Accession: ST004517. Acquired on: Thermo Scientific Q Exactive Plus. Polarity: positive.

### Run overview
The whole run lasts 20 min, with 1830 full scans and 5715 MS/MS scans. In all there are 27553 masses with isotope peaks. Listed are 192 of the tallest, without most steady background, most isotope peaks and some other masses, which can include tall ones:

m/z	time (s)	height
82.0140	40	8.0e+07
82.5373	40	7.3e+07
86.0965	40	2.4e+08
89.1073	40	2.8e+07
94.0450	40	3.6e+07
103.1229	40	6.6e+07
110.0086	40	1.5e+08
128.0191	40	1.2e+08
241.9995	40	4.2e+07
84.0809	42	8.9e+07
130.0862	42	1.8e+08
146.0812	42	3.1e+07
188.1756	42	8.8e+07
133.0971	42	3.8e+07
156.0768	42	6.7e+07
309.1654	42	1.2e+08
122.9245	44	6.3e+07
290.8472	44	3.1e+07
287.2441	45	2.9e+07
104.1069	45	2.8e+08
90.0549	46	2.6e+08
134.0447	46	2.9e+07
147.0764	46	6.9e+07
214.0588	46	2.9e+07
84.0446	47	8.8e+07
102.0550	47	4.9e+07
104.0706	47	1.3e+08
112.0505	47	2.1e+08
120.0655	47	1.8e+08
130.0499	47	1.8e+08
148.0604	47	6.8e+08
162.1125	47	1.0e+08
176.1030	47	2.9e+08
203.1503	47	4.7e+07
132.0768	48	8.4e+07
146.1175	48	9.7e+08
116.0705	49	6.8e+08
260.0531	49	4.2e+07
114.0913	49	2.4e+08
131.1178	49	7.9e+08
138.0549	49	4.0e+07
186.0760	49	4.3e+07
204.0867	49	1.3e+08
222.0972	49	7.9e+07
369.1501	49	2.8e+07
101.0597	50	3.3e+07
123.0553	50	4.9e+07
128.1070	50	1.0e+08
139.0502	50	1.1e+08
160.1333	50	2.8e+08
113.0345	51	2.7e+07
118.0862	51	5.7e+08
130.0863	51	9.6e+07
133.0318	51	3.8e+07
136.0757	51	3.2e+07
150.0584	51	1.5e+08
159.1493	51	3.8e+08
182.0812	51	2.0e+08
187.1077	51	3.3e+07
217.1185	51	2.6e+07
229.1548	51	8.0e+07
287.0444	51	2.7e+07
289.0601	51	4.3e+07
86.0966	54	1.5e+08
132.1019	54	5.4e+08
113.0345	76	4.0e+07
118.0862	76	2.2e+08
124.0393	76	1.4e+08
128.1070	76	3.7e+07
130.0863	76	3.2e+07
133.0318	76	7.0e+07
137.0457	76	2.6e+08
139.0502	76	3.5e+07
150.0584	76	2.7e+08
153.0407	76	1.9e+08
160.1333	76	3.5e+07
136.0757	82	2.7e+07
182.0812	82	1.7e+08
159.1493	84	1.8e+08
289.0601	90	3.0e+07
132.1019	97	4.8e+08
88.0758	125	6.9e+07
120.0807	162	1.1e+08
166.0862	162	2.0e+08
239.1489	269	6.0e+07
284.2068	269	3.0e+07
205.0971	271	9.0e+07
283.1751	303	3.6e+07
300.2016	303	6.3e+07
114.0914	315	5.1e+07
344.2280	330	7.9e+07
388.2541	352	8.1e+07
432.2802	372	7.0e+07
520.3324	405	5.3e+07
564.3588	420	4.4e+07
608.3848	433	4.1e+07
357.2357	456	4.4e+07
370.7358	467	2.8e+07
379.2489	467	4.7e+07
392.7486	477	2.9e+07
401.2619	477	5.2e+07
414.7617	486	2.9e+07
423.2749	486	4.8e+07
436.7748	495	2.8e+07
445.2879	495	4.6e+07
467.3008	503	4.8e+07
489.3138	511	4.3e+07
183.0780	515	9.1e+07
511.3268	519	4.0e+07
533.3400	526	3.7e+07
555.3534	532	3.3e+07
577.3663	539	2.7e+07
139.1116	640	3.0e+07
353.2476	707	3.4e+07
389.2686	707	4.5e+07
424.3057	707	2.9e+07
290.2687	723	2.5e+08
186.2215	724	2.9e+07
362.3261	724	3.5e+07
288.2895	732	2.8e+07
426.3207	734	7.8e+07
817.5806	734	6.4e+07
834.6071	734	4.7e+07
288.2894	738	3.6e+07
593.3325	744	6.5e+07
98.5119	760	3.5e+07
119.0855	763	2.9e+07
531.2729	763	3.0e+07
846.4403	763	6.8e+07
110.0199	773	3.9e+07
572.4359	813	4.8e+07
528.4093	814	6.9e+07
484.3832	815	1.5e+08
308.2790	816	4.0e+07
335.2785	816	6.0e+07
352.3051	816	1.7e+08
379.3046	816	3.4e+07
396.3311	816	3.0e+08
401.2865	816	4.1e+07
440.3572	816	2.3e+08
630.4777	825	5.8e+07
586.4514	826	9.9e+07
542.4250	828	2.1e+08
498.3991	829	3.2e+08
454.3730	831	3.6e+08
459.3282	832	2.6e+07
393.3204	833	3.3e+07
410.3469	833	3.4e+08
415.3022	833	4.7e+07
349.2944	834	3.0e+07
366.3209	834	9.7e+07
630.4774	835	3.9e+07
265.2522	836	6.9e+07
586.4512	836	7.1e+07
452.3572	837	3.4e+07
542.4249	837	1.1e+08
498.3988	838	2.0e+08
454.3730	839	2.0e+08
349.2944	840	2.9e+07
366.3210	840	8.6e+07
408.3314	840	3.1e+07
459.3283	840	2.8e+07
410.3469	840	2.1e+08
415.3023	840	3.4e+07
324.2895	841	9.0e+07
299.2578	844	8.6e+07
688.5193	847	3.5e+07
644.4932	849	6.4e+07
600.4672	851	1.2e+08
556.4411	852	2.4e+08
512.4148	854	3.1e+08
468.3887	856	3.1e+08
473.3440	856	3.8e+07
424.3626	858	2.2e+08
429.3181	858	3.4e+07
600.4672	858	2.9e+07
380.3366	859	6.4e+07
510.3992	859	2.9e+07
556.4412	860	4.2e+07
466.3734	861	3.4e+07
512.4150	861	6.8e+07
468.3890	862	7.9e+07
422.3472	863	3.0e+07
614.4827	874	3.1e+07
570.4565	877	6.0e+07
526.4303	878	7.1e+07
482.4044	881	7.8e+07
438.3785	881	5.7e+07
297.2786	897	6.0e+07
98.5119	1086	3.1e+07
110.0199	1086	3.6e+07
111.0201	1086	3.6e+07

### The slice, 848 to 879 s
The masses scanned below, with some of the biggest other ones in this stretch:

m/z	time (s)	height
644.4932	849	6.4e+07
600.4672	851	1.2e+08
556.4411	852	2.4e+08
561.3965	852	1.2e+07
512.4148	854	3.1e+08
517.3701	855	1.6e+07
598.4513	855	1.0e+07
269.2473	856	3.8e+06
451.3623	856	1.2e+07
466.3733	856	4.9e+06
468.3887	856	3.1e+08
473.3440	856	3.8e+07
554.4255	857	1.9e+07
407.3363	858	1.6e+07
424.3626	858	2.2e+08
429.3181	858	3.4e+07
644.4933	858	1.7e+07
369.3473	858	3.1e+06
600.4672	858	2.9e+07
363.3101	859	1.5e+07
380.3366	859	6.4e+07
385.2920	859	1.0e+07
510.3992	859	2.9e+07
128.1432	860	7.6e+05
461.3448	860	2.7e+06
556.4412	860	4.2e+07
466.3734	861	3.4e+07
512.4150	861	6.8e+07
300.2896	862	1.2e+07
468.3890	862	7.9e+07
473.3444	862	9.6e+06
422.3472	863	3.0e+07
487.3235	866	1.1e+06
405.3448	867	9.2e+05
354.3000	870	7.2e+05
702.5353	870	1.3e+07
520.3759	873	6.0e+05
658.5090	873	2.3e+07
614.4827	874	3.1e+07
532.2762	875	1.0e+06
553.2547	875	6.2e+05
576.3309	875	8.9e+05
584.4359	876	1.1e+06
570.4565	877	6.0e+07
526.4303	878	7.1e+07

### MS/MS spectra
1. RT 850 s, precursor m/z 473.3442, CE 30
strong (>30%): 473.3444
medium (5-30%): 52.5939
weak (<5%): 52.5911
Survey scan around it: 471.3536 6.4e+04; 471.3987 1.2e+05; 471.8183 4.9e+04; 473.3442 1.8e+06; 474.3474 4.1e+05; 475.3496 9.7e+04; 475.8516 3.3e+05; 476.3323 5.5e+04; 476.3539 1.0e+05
The ion is C24H50NaO7+. This ion alone may not settle the call.

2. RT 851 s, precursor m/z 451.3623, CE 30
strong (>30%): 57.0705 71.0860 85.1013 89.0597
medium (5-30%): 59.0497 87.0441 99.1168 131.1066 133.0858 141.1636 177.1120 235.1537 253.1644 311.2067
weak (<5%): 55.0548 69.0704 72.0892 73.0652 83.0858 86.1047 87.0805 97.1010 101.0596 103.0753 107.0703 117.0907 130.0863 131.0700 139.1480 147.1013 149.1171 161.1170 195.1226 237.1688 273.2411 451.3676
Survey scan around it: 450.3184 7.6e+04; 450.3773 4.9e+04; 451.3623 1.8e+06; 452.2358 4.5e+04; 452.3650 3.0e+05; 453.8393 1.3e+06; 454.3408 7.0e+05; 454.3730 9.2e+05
Elutes with scan 1, and together they fit one molecule, C24H50O7, as [M+Na]+ there and [M+H]+ here. Tentatively Hexaethylene glycol monododecyl ether, CCCCCCCCCCCCOCCOCCOCCOCCOCCOCCO or a related isomer (C24H50O7, [M+H]+).
Peak assignments:
57.0705: C4H9+
59.0497: C3H7O+
71.0860: C5H11+
83.0858: C6H11+
85.1013: C6H13+
87.0441: C4H7O2+
99.1168: C7H15+
103.0753: C5H11O2+
131.1066: C7H15O2+
141.1636: C10H21+
235.1537: C11H23O5+
253.1644: C11H25O6+
311.2067: C14H31O7+
451.3676: precursor

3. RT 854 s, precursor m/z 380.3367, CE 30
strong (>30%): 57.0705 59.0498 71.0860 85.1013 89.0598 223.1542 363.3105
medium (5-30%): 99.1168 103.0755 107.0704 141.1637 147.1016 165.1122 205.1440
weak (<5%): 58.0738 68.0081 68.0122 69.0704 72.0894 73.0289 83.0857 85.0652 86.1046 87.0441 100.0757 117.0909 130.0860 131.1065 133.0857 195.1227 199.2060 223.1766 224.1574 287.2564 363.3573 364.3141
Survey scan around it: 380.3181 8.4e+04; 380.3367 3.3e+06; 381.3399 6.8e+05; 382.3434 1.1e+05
Tentatively 2-[2-[2-[2-(5-methylundecoxy)ethoxy]ethoxy]ethoxy]ethanol, CCCCCCC(C)CCCCOCCOCCOCCOCCO or a related isomer (C20H42O5, [M+NH4]+).
Peak assignments:
57.0705: C4H9+
59.0498: C3H7O+
71.0860: C5H11+
85.1013: C6H13+
87.0441: C4H7O2+
99.1168: C7H15+
103.0755: C5H11O2+
107.0704: C4H11O3+
141.1637: C10H21+
147.1016: C7H15O3+
165.1122: C7H17O4+
205.1440: C10H21O4+
223.1542: C10H23O5+
363.3105: C20H43O5+

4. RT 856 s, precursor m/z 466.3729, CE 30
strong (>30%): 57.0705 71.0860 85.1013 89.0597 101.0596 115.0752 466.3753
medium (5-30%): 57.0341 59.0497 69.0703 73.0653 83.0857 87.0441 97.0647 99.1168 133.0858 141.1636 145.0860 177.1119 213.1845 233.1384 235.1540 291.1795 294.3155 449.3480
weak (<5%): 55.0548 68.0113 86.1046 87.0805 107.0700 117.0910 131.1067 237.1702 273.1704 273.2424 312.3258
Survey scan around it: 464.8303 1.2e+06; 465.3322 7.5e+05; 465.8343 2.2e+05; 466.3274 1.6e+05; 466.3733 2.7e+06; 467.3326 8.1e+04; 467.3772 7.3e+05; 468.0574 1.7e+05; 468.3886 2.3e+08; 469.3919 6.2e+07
Best ion formula, uncertain: C24H52NO7+. This spectrum alone may not be enough to confirm it.
Peak assignments:
57.0341: C3H5O+
57.0705: C4H9+
59.0497: C3H7O+
69.0703: C5H9+
71.0860: C5H11+
73.0653: C4H9O+
83.0857: C6H11+
85.1013: C6H13+
87.0441: C4H7O2+
97.0647: C6H9O+
99.1168: C7H15+
101.0596: C5H9O2+
115.0752: C6H11O2+
131.1067: C7H15O2+
141.1636: C10H21+
145.0860: C7H13O3+
213.1845: C13H25O2+
233.1384: C11H21O5+
235.1540: C11H23O5+
312.3258: C20H42NO+
449.3480: C24H49O7+
466.3753: precursor

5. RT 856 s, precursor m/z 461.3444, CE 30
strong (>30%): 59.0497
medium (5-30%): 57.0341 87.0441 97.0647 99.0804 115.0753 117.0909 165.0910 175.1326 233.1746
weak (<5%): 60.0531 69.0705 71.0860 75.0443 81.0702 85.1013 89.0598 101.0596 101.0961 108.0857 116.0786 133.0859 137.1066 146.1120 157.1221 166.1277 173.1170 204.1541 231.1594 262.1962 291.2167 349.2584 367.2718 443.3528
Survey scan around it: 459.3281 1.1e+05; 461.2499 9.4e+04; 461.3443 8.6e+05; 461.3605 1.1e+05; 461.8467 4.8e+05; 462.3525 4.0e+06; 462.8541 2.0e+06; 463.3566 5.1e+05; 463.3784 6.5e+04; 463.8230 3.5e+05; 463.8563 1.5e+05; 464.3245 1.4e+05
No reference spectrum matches. Ranked ion formulas (unconfirmed): C29H49O2S+, score 0.30. By mass alone: 117.0909 C6H13O2+, 115.0753 C6H11O2+, 99.0804 C6H11O+, 97.0647 C6H9O+, 87.0441 C4H7O2+, 59.0497 C3H7O+, 57.0341 C3H5O+.

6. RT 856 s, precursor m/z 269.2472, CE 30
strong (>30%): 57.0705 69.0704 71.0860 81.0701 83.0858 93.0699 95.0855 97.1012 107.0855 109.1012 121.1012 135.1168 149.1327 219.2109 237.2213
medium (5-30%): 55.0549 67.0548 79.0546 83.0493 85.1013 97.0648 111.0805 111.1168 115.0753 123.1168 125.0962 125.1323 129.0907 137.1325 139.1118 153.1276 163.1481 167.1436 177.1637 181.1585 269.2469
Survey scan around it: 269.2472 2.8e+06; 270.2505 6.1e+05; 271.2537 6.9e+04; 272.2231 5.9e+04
The ion is C17H33O2+. Likely class: Fatty Acyls.
Peak assignments:
55.0549: C4H7+
57.0705: C4H9+
67.0548: C5H7+
69.0704: C5H9+
71.0860: C5H11+
79.0546: C6H7+
81.0701: C6H9+
83.0493: C5H7O+
83.0858: C6H11+
85.1013: C6H13+
93.0699: C7H9+
95.0855: C7H11+
97.0648: C6H9O+
97.1012: C7H13+
107.0855: C8H11+
109.1012: C8H13+
111.0805: C7H11O+
111.1168: C8H15+
115.0753: C6H11O2+
121.1012: C9H13+
123.1168: C9H15+
125.0962: C8H13O+
125.1323: C9H17+
129.0907: C7H13O2+
135.1168: C10H15+
137.1325: C10H17+
139.1118: C9H15O+
153.1276: C10H17O+
167.1436: C11H19O+
181.1585: C12H21O+
219.2109: C16H27+
237.2213: C16H29O+
269.2469: precursor

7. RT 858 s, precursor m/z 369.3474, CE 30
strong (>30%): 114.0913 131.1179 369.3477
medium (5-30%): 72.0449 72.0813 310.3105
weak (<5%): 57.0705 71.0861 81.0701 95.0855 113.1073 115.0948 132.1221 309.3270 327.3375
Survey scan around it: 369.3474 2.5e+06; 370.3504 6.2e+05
Tentatively CCCCCCCCCCCCCCCC(=O)NCCCCNC(C)=O or a related isomer (C22H44N2O2, [M+H]+). The candidate was generated in silico. Likely class: Carboximidic acids and derivatives.
Peak assignments:
72.0449: C3H6NO+
72.0813: C4H10N+
113.1073: C6H13N2+
114.0913: C6H12NO+
131.1179: C6H15N2O+
310.3105: C20H40NO+
369.3477: precursor

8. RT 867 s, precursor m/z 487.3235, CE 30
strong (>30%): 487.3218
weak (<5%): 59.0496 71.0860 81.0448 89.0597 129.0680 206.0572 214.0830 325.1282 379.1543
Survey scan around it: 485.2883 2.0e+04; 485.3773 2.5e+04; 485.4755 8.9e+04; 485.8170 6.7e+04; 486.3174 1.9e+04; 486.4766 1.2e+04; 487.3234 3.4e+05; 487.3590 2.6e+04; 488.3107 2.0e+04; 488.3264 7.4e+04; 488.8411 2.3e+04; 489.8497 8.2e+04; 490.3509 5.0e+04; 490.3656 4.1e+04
Ion C24H48NaO8+, likely [M+Na]+ of C24H48O8; structure open. This ion alone may not settle the call.
Peak assignments:
59.0496: C3H7O+
71.0860: C5H11+
89.0597: C4H9O2+
214.0830: C10H14O5+•
487.3218: precursor

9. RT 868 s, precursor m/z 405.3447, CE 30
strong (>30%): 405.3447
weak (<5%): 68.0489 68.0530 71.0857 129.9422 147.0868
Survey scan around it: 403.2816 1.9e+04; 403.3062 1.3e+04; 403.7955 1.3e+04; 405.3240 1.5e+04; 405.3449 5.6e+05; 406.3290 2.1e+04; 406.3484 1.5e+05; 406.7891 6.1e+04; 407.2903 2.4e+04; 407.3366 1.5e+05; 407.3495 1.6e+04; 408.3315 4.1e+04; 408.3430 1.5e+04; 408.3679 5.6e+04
The ion is C23H46N2NaO2+. This ion alone may not settle the call.

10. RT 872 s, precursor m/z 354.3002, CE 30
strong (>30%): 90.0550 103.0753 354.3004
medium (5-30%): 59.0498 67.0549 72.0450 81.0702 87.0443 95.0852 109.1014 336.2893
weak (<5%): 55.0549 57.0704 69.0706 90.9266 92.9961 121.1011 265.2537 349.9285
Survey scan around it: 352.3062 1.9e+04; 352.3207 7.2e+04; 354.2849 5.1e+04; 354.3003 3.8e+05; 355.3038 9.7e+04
Ion C21H40NO3+, likely [M+H]+ of C21H39NO3; structure open. Likely class: Carboxylic acids and derivatives.
Peak assignments:
55.0549: C4H7+
59.0498: C3H7O+
67.0549: C5H7+
69.0706: C5H9+
72.0450: C3H6NO+
81.0702: C6H9+
87.0443: C4H7O2+
90.0550: C3H8NO2+
95.0852: C7H11+
103.0753: C5H11O2+
109.1014: C8H13+
336.2893: C21H38NO2+
354.3004: precursor

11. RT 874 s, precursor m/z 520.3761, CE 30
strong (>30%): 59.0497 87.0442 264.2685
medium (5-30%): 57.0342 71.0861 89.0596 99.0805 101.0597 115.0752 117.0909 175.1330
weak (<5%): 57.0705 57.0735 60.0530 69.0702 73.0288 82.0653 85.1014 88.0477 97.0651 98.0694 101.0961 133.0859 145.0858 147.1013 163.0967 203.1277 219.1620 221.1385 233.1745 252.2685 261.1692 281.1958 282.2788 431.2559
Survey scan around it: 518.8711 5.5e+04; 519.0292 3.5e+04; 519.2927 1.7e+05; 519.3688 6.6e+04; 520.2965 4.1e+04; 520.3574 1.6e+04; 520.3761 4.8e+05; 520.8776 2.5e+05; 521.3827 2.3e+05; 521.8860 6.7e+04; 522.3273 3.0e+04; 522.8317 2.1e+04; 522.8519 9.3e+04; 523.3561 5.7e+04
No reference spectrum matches. Ranked ion formulas (unconfirmed): C27H55NO6P+, score 0.85. Top candidate: [M+H]+ of C27H54NO6P. Under C27H55NO6P+: fragment formulas: 264.2685 C18H34N+, 175.1330 C9H19O3+, 117.0909 C6H13O2+, 115.0752 C6H11O2+, 101.0597 C5H9O2+, 99.0805 C6H11O+, 87.0442 C4H7O2+, 85.1014 C6H13+, 71.0861 C5H11+, 59.0497 C3H7O+, 57.0342 C3H5O+.

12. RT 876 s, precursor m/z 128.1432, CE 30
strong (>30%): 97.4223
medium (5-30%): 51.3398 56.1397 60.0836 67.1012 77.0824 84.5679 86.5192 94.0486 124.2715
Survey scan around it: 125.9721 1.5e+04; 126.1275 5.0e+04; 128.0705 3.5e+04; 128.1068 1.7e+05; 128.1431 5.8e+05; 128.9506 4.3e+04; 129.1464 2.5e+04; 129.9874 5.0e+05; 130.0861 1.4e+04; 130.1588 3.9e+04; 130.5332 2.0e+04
Best ion formula, uncertain: C8H18N+. Much of the strong signal is not assigned to this ion.

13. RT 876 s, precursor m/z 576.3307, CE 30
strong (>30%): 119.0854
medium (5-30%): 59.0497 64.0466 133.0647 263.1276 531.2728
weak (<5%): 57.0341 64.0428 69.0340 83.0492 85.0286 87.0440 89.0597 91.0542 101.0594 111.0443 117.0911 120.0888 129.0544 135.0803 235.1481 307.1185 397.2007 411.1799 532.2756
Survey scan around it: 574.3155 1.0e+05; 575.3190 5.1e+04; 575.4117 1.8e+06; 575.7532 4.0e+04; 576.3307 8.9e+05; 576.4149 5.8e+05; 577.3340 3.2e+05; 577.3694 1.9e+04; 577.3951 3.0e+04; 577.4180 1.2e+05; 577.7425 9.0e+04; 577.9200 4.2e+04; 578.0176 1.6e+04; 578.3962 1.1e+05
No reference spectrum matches. Ranked ion formulas (unconfirmed): C35H46NO6+, score 0.22. Neutral losses: C2H7N to 531.2728. By mass alone: 119.0854 C9H11+, 59.0497 C3H7O+.

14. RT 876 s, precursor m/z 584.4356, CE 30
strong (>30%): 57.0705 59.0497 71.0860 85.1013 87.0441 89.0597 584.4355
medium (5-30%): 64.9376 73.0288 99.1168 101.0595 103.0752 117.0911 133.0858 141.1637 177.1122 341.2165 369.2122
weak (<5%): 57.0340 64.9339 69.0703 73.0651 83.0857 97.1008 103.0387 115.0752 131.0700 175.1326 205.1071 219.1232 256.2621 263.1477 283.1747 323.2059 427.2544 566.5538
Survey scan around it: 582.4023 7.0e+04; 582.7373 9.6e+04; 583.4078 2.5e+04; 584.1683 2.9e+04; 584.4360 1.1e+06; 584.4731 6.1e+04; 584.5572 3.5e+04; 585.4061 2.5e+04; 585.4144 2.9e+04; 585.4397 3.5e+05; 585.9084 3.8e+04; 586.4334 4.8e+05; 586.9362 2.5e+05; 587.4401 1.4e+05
Ion C29H62NO10+, likely [M+NH4]+ of C29H58O10; structure open.
Peak assignments:
57.0705: C4H9+
59.0497: C3H7O+
69.0703: C5H9+
71.0860: C5H11+
73.0288: C3H5O2+
73.0651: C4H9O+
85.1013: C6H13+
87.0441: C4H7O2+
89.0597: C4H9O2+
99.1168: C7H15+
101.0595: C5H9O2+
103.0752: C5H11O2+
117.0911: C6H13O2+
141.1637: C10H21+
177.1122: C8H17O4+
205.1071: C9H17O5+
219.1232: C10H19O5+
283.1747: C12H27O7+
341.2165: C15H33O8+
369.2122: C16H33O9+
584.4355: precursor

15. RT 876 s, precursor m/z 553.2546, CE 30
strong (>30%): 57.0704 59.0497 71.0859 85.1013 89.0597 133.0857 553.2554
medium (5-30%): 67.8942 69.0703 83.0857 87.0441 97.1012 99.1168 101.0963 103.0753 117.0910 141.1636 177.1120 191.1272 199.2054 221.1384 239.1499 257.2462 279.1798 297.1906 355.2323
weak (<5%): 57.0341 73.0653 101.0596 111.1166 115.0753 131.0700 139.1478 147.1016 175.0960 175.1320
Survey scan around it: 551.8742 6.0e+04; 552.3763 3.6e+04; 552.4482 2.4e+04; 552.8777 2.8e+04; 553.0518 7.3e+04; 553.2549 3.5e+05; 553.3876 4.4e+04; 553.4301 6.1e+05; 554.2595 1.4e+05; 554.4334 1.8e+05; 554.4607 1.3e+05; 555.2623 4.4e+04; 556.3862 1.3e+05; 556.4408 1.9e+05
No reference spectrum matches. No confident formula. By mass alone: 141.1636 C10H21+, 117.0910 C6H13O2+, 103.0753 C5H11O2+, 101.0963 C6H13O+, 99.1168 C7H15+, 97.1012 C7H13+, 89.0597 C4H9O2+, 87.0441 C4H7O2+, 85.1013 C6H13+, 83.0857 C6H11+, 71.0859 C5H11+, 69.0703 C5H9+, 59.0497 C3H7O+, 57.0704 C4H9+. Commonly read as 89.0597 (polyethylene glycol unit), though other structures fit. The spectrum may be mixed.

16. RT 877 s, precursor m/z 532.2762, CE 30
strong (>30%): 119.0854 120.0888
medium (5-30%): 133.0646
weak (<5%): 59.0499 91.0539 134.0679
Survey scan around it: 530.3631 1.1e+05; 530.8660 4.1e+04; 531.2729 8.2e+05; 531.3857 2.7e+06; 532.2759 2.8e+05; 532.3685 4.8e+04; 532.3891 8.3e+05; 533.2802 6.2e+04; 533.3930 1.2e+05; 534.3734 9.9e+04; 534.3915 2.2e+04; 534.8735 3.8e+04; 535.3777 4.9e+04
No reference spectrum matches. No confident formula. By mass alone: 119.0854 C9H11+. The spectrum may be mixed.

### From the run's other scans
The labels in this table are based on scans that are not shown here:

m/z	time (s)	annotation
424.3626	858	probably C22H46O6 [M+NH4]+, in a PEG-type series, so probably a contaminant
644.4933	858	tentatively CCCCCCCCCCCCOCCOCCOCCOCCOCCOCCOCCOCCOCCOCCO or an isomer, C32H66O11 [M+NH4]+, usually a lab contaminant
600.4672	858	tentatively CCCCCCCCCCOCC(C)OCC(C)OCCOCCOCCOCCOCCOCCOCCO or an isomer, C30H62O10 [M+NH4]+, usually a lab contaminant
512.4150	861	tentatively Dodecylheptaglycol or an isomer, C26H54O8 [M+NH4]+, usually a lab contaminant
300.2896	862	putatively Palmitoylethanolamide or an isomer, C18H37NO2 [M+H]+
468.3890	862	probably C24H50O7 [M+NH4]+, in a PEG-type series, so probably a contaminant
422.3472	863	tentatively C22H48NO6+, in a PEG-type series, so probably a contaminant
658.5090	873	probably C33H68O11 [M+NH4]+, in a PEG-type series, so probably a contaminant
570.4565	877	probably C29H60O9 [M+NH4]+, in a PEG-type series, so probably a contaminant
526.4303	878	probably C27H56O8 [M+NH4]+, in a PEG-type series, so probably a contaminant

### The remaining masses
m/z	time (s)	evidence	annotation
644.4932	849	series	probably a PEG-type polymer or detergent, one of a series 44.026 Da apart in neutral mass
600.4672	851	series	probably a PEG-type polymer or detergent, one of a series 44.026 Da apart in neutral mass
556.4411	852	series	probably a PEG-type polymer or detergent, one of a series 44.026 Da apart in neutral mass
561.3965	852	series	probably a PEG-type polymer or detergent, one of a series 44.026 Da apart in neutral mass
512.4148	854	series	probably a PEG-type polymer or detergent, one of a series 44.026 Da apart in neutral mass
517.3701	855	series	probably a PEG-type polymer or detergent, one of a series 44.026 Da apart in neutral mass
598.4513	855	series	probably a PEG-type polymer or detergent, one of a series 44.026 Da apart in neutral mass
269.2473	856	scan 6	C17H33O2+
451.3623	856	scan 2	tentatively Hexaethylene glycol monododecyl ether or an isomer, C24H50O7 [M+H]+, usually a lab contaminant
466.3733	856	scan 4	tentatively C24H52NO7+
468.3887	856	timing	probably [M+NH4]+ of the molecule that gives 451.3623 (tentatively Hexaethylene glycol monododecyl ether or an isomer), usually a lab contaminant
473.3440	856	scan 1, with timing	probably [M+Na]+ of the molecule that gives 451.3623 (tentatively Hexaethylene glycol monododecyl ether or an isomer), usually a lab contaminant
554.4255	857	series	probably a PEG-type polymer or detergent, one of a series 44.026 Da apart in neutral mass
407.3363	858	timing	probably [M+H]+ of the molecule that gives 424.3626 (C22H46O6), in a PEG-type series, so probably a contaminant
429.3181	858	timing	probably [M+Na]+ of the molecule that gives 424.3626 (C22H46O6), in a PEG-type series, so probably a contaminant
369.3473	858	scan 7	tentatively CCCCCCCCCCCCCCCC(=O)NCCCCNC(C)=O or an isomer, C22H44N2O2 [M+H]+
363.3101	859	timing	probably [M+H]+ of the molecule that gives 380.3366 (C20H42O5), usually a lab contaminant
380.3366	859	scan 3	tentatively 2-[2-[2-[2-(5-methylundecoxy)ethoxy]ethoxy]ethoxy]ethanol or an isomer, C20H42O5 [M+NH4]+, usually a lab contaminant
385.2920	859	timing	probably [M+Na]+ of the molecule that gives 380.3366 (C20H42O5), usually a lab contaminant
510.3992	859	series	probably a PEG-type polymer or detergent, one of a series 44.026 Da apart in neutral mass
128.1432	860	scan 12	tentatively C8H18N+ (the spectrum may be mixed)
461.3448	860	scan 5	unknown
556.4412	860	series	probably a PEG-type polymer or detergent, one of a series 44.026 Da apart in neutral mass
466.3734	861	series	probably a PEG-type polymer or detergent, one of a series 44.026 Da apart in neutral mass
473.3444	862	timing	probably [M+Na]+ of the molecule that gives 468.3890 (C24H50O7), in a PEG-type series, so probably a contaminant
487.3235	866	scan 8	probably C24H48O8 [M+Na]+
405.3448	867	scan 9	probably C23H46N2NaO2+
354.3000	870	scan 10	probably C21H39NO3 [M+H]+
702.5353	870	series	probably a PEG-type polymer or detergent, one of a series 44.026 Da apart in neutral mass
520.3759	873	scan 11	unknown
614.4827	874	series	probably a PEG-type polymer or detergent, one of a series 44.026 Da apart in neutral mass
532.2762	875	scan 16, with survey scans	probably an isotope peak of 531.2730
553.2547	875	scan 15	unknown
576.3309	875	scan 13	unknown
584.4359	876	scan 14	probably C29H58O10 [M+NH4]+

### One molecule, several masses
- At 856 s, 3 masses probably come from one molecule, tentatively Hexaethylene glycol monododecyl ether or an isomer (C24H50O7), usually a lab contaminant: 451.3623 [M+H]+, 473.3440 [M+Na]+ and 468.3887 [M+NH4]+.
- At 858 s, 3 masses probably come from one molecule, C22H46O6, in a PEG-type series, so probably a contaminant: 424.3626 [M+NH4]+, 407.3363 [M+H]+ and 429.3181 [M+Na]+.
- At 859 s, 3 masses probably come from one molecule, tentatively 2-[2-[2-[2-(5-methylundecoxy)ethoxy]ethoxy]ethoxy]ethanol or an isomer (C20H42O5), usually a lab contaminant: 380.3366 [M+NH4]+, 363.3101 [M+H]+ and 385.2920 [M+Na]+.
- At 862 s, 2 masses probably come from one molecule, C24H50O7, in a PEG-type series, so probably a contaminant: 468.3890 [M+NH4]+ and 473.3444 [M+Na]+.